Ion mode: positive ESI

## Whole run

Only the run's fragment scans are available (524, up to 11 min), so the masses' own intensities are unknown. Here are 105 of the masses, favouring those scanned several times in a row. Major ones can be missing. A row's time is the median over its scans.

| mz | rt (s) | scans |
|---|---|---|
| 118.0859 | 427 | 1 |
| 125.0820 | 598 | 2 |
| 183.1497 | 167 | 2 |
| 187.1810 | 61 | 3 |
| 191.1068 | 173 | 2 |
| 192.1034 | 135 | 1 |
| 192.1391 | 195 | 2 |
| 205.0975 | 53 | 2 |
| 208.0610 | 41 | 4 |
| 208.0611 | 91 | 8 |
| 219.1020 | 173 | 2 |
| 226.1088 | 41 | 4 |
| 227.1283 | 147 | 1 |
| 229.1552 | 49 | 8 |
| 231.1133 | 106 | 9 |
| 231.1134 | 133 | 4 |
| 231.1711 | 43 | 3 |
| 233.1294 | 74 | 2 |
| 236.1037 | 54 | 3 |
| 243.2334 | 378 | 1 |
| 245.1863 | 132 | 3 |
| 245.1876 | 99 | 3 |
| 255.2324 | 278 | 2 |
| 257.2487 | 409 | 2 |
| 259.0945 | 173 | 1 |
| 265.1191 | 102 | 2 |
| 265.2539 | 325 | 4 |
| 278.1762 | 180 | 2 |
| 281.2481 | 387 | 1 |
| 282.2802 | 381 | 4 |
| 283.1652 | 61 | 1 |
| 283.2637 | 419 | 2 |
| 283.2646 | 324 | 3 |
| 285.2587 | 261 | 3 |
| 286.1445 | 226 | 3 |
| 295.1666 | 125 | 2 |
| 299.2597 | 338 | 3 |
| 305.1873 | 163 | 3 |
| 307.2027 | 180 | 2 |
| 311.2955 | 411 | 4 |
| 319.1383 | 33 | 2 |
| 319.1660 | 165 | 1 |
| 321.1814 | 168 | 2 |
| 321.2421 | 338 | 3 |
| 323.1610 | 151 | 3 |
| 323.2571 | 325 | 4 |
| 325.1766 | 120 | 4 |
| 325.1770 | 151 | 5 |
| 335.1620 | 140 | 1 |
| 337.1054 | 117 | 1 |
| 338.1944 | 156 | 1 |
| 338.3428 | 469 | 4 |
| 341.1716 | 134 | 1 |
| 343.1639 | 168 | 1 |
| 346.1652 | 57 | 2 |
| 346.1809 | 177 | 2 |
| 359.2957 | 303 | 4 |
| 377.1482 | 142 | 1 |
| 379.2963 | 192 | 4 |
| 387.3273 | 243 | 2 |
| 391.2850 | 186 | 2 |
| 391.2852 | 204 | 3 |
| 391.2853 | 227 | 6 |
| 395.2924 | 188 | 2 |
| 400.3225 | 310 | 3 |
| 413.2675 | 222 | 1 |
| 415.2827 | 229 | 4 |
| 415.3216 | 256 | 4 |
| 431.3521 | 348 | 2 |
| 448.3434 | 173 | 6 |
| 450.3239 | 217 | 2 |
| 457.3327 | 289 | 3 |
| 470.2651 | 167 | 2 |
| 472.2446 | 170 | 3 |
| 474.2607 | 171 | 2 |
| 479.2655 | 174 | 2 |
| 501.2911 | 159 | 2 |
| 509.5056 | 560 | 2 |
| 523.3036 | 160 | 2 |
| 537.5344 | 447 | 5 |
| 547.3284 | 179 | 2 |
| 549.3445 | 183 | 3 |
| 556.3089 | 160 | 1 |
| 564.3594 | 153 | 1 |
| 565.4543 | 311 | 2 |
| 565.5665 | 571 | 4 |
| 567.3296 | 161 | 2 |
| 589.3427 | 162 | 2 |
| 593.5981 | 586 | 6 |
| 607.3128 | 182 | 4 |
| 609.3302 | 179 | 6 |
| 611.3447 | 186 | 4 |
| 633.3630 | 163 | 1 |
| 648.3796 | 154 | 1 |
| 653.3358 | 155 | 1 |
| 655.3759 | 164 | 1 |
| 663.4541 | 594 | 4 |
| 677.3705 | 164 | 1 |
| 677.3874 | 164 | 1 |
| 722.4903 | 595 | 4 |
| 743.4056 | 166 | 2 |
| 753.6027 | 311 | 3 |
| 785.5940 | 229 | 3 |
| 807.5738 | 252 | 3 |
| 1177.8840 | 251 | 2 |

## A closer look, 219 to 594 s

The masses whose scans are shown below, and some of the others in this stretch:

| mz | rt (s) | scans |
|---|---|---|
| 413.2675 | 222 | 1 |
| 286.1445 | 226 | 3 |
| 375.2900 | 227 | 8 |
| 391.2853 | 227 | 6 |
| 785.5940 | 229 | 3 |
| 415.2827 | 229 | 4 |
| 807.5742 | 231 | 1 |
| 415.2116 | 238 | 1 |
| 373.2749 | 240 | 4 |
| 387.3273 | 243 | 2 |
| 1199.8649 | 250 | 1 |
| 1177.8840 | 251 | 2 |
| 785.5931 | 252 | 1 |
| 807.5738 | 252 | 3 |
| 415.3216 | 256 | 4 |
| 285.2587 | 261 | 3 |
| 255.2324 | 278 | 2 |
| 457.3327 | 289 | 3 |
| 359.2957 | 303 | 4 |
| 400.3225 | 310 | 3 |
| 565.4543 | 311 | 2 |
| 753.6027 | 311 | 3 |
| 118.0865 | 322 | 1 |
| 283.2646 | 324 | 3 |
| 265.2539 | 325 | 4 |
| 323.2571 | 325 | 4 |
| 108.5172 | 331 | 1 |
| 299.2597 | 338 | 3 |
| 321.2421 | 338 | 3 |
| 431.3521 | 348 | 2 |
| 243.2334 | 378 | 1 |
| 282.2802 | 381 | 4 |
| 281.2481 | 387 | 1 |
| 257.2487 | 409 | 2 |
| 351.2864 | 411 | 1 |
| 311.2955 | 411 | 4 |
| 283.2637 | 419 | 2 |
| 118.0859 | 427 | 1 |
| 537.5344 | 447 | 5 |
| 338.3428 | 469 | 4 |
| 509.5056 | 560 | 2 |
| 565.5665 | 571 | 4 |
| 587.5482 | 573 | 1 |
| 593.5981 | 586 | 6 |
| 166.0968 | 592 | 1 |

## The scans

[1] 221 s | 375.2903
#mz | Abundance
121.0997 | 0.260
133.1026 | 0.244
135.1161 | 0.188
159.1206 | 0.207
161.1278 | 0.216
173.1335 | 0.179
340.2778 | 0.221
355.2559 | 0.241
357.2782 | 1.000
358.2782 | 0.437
Composition C24H39O3+; not identified further.

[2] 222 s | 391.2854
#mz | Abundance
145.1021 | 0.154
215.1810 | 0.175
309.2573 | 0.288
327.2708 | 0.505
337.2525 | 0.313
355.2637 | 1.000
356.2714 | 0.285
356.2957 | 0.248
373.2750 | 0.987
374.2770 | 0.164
[M+H]+ of C24H38O4; best candidate, uncertain: 12-Ketolithocholic acid, CC(CCC(=O)O)C1CCC2C3CCC4CC(O)CCC4(C)C3CC(=O)C12C. (p = 0.58). Likely class: Steroids and steroid derivatives.
Chance of each structure for C24H38O4 [M+H]+:
12-Ketolithocholic acid, CC(CCC(=O)O)C1CCC2C3CCC4CC(O)CCC4(C)C3CC(=O)C12C (58%)
CC(CCC(=O)O)C1CCC2C3CCC4CCCCC4(C)C3C(=O)C(O)C12C (7%)
3beta-Hydroxy-11-oxo-5beta-cholan-24-oic Acid, CC(CCC(=O)O)C1CCC2C3CCC4CC(O)CCC4(C)C3C(=O)CC12C (4%)
3a,7k-chenodeoxy-cholic-acid, CC(CCC(=O)O)C1CCC2C3C(=O)CC4CC(O)CCC4(C)C3CCC12C (4%)
7beta-Hydroxy-12-oxo-5beta-cholan-24-oic Acid, CC(CCC(=O)O)C1CCC2C3C(O)CC4CCCCC4(C)C3CC(=O)C12C (4%)
something else (23%)
Peak formulas, by exact mass:
m/z 373.2750 C24H37O3+ loss of H2O
m/z 356.2714 C24H36O2+•
m/z 355.2637 C24H35O2+ loss of 2 H2O
m/z 337.2525 C24H33O+ loss of 3 H2O
m/z 309.2573 C23H33+
m/z 145.1021 C11H13+

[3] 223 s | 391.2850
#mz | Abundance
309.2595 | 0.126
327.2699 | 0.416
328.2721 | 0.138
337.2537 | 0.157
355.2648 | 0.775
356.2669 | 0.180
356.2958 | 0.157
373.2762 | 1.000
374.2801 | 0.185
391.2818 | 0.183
Composition C24H39O4+; not identified further. A better scan would help confirm this.

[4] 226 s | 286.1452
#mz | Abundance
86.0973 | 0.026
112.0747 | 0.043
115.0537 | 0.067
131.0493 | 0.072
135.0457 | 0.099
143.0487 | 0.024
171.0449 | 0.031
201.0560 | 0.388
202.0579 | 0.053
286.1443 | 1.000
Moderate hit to Piperine, C(=CC=CC(=O)N1CCCCC1)c1ccc2c(c1)OCO2; C17H19NO3 as [M+H]+. The formula is firmer than the structure.
Peak formulas, by exact mass:
m/z 286.1443 C17H20NO3+ (precursor)
m/z 171.0449 C11H7O2+
m/z 143.0487 C10H7O+
m/z 115.0537 C9H7+
m/z 112.0747 C6H10NO+
m/z 86.0973 C5H12N+

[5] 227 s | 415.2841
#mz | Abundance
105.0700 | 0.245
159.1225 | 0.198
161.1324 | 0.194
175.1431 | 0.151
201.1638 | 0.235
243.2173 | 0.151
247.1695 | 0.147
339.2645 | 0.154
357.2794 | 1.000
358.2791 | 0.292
Low-mass fragments fit 161.1324 C12H17+, 105.0700 C8H9+.

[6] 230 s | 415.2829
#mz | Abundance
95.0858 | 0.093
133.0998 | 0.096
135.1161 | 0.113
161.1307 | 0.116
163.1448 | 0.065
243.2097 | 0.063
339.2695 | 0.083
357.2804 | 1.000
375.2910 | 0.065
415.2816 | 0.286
Ion C24H40NaO4+, likely [M+Na]+ of C24H40O4; structure open. (p = 0.84). Likely class: Steroids and steroid derivatives.
Chance of each structure for C24H40O4 [M+Na]+:
1beta,3alpha-Dihydroxy-5beta-cholan-24-oic Acid, CC(CCC(=O)O)C1CCC2C3CCC4CC(O)CC(O)C4(C)C3CCC12C (6%)
ChenoDeoxyCholic acid, CC(CCC(=O)O)C1CCC2C3C(O)CC4CC(O)CCC4(C)C3CCC12C (6%)
CC(CCC(=O)O)C1CCC2C3CCC4CC(O)CCC4(C)C3C(O)CC12C (6%)
Deoxycholic acid, CC(CCC(=O)O)C1CCC2C3CCC4CC(O)CCC4(C)C3CC(O)C12C (6%)
Hyodeoxycholic acid, CC(CCC(=O)O)C1CCC2C3CC(O)C4CC(O)CCC4(C)C3CCC12C (5%)
something else (71%)
Peak formulas, by exact mass:
m/z 415.2816 C24H40NaO4+ (precursor)
m/z 375.2910 C24H39O3+ loss of HNaO
m/z 357.2804 C24H37O2+
m/z 339.2695 C24H35O+
m/z 135.1161 C10H15+
m/z 95.0858 C7H11+

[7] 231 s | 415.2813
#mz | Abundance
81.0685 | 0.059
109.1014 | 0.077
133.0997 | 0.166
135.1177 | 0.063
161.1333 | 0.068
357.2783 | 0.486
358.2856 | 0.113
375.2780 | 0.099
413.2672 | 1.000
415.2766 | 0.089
Composition C24H40NaO4+; not identified further.

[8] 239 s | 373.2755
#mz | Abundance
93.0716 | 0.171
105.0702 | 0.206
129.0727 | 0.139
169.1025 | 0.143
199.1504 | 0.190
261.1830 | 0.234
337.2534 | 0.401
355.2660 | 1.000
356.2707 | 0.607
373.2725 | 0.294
Ion formula probably C24H37O3+.

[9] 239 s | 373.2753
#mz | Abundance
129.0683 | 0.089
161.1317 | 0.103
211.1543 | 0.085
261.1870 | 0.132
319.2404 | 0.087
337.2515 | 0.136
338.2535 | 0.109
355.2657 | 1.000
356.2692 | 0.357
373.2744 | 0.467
Composition C24H37O3+; not identified further. A better scan would help confirm this.

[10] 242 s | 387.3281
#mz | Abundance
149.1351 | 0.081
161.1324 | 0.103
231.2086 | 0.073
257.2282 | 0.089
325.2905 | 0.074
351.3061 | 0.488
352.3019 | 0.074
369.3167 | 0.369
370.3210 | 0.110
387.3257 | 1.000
Ion formula probably C26H43O2+. A better scan would help confirm this. (p = 0.78).
Peak formulas, by exact mass:
m/z 387.3257 C26H43O2+ (precursor)
m/z 369.3167 C26H41O+ loss of H2O
m/z 351.3061 C26H39+ loss of 2 H2O
m/z 325.2905 C24H37+ loss of C2H6O2
m/z 161.1324 C12H17+

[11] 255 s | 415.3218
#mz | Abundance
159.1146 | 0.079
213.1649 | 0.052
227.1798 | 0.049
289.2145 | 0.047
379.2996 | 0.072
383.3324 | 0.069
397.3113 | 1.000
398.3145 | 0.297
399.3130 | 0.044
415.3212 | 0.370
Ion C27H43O3+, likely [M+H]+ of C27H42O3; structure open. A better scan would help confirm this. (p = 0.72).
Peak formulas, by exact mass:
m/z 397.3113 C27H41O2+ loss of H2O
m/z 379.2996 C27H39O+ loss of 2 H2O
m/z 289.2145 C19H29O2+
m/z 227.1798 C17H23+
m/z 213.1649 C16H21+

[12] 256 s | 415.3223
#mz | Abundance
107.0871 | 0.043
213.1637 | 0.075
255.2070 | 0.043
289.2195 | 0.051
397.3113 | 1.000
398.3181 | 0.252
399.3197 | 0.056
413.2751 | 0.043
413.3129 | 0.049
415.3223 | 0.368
Ion C27H43O3+, likely [M+H]+ of C27H42O3; structure open. A better scan would help confirm this. (p = 0.72).
Peak formulas, by exact mass:
m/z 415.3223 C27H43O3+ (precursor)
m/z 398.3181 C27H42O2+•
m/z 397.3113 C27H41O2+ loss of H2O
m/z 213.1637 C16H21+

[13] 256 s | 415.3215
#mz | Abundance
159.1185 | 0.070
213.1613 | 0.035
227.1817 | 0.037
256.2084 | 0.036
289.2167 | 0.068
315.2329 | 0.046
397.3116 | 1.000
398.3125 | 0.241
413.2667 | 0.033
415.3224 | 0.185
Ion C27H43O3+, likely [M+H]+ of C27H42O3; structure open. A better scan would help confirm this. (p = 0.72).
Peak formulas, by exact mass:
m/z 415.3224 C27H43O3+ (precursor)
m/z 397.3116 C27H41O2+ loss of H2O
m/z 315.2329 C21H31O2+
m/z 289.2167 C19H29O2+

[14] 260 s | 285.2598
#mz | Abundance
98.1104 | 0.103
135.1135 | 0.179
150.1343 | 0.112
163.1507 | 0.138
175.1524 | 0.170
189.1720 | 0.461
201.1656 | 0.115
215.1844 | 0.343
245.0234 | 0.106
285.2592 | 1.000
Ion formula probably C21H33+. A better scan would help confirm this. Some main peaks are unassigned, so the spectrum may be mixed.

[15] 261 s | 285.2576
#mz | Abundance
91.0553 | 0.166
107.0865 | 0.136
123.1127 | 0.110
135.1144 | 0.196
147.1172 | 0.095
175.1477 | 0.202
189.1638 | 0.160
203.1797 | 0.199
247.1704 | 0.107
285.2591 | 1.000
Ion formula probably C21H33+.

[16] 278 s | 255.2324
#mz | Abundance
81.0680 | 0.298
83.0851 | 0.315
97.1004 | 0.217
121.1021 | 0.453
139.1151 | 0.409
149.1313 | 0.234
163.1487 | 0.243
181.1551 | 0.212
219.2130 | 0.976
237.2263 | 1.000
Composition C16H31O2+; not identified further.

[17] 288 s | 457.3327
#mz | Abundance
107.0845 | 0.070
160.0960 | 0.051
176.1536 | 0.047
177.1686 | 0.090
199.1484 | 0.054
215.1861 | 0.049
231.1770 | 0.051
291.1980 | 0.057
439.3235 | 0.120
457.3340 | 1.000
Ion formula probably C29H45O4+.

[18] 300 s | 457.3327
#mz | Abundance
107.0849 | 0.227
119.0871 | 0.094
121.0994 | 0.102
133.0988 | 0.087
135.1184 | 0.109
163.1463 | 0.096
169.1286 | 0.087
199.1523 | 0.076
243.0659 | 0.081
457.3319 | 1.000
Ion formula probably C29H45O4+. A better scan would help confirm this.

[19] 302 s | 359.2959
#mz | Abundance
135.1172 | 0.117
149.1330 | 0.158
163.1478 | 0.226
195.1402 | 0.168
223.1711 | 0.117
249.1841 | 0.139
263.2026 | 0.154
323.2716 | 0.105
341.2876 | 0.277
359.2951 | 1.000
[M+H-H2O]+ of C24H40O3; best candidate, uncertain: Lithocholic acid, CC(CCC(=O)O)C1CCC2C3CCC4CC(O)CCC4(C)C3CCC12C.

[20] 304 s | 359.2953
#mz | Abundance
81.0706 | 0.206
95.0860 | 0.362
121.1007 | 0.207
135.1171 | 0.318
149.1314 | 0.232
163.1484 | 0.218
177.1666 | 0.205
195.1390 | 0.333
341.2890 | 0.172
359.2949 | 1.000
Composition C24H39O2+; not identified further. (p = 1.00).
Peak formulas, by exact mass:
m/z 359.2949 C24H39O2+ (precursor)
m/z 195.1390 C12H19O2+
m/z 163.1484 C12H19+
m/z 149.1314 C11H17+
m/z 135.1171 C10H15+
m/z 121.1007 C9H13+
m/z 95.0860 C7H11+
m/z 81.0706 C6H9+

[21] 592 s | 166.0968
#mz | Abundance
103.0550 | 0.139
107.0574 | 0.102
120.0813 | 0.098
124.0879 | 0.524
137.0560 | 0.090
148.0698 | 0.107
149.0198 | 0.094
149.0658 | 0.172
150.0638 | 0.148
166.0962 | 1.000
Ion formula probably C8H12N3O+. A better scan would help confirm this.

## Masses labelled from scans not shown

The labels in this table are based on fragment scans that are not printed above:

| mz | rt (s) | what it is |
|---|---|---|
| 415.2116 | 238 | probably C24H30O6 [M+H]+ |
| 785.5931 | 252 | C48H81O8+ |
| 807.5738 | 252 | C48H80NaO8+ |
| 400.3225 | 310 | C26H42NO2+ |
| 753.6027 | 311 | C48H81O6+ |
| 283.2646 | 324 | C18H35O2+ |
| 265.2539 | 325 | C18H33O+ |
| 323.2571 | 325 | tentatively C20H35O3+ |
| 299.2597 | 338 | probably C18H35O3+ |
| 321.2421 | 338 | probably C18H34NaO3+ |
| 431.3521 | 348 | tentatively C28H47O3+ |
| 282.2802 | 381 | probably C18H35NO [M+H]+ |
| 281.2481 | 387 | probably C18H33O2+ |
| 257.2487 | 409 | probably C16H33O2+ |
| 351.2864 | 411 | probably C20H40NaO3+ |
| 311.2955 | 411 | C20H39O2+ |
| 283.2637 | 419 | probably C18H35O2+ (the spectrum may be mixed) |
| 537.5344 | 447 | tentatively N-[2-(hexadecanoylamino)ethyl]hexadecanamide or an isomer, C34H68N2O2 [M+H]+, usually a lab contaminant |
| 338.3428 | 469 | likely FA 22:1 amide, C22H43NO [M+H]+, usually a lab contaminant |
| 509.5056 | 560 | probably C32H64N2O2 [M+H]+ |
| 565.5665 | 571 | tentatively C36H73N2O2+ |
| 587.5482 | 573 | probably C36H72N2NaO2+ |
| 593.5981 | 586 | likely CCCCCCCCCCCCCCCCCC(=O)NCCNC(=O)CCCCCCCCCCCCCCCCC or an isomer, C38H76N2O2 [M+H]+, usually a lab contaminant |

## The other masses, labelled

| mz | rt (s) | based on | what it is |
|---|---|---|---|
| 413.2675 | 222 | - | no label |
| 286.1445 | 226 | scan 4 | tentatively Piperine or an isomer, C17H19NO3 [M+H]+ |
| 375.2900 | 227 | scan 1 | probably C24H39O3+ |
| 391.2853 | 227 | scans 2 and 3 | tentatively 12-Ketolithocholic acid, C24H38O4 [M+H]+ |
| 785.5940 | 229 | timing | probably [2M+H]+ of the molecule that gives 415.2827 (C24H40O4) |
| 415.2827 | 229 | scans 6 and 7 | probably C24H40O4 [M+Na]+ |
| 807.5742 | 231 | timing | probably [2M+Na]+ of the molecule that gives 415.2827 (C24H40O4) |
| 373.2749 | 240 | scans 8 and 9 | tentatively C24H37O3+ |
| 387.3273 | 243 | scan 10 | tentatively C26H43O2+ |
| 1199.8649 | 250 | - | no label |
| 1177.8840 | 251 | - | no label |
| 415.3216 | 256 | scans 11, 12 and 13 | probably C27H42O3 [M+H]+ |
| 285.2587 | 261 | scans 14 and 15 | tentatively C21H33+ (the spectrum may be mixed) |
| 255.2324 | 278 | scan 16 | probably C16H31O2+ |
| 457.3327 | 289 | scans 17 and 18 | tentatively C29H45O4+ |
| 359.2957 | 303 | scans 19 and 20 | tentatively Lithocholic acid, C24H40O3 [M+H-H2O]+ |
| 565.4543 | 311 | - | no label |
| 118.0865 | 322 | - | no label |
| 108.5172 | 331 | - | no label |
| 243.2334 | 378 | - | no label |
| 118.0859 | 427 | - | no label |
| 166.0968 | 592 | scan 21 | tentatively C8H12N3O+ |

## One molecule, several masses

- At 229 s, 3 masses probably come from one molecule, C24H40O4: 415.2827 [M+Na]+, 785.5940 [2M+H]+ and 807.5742 [2M+Na]+.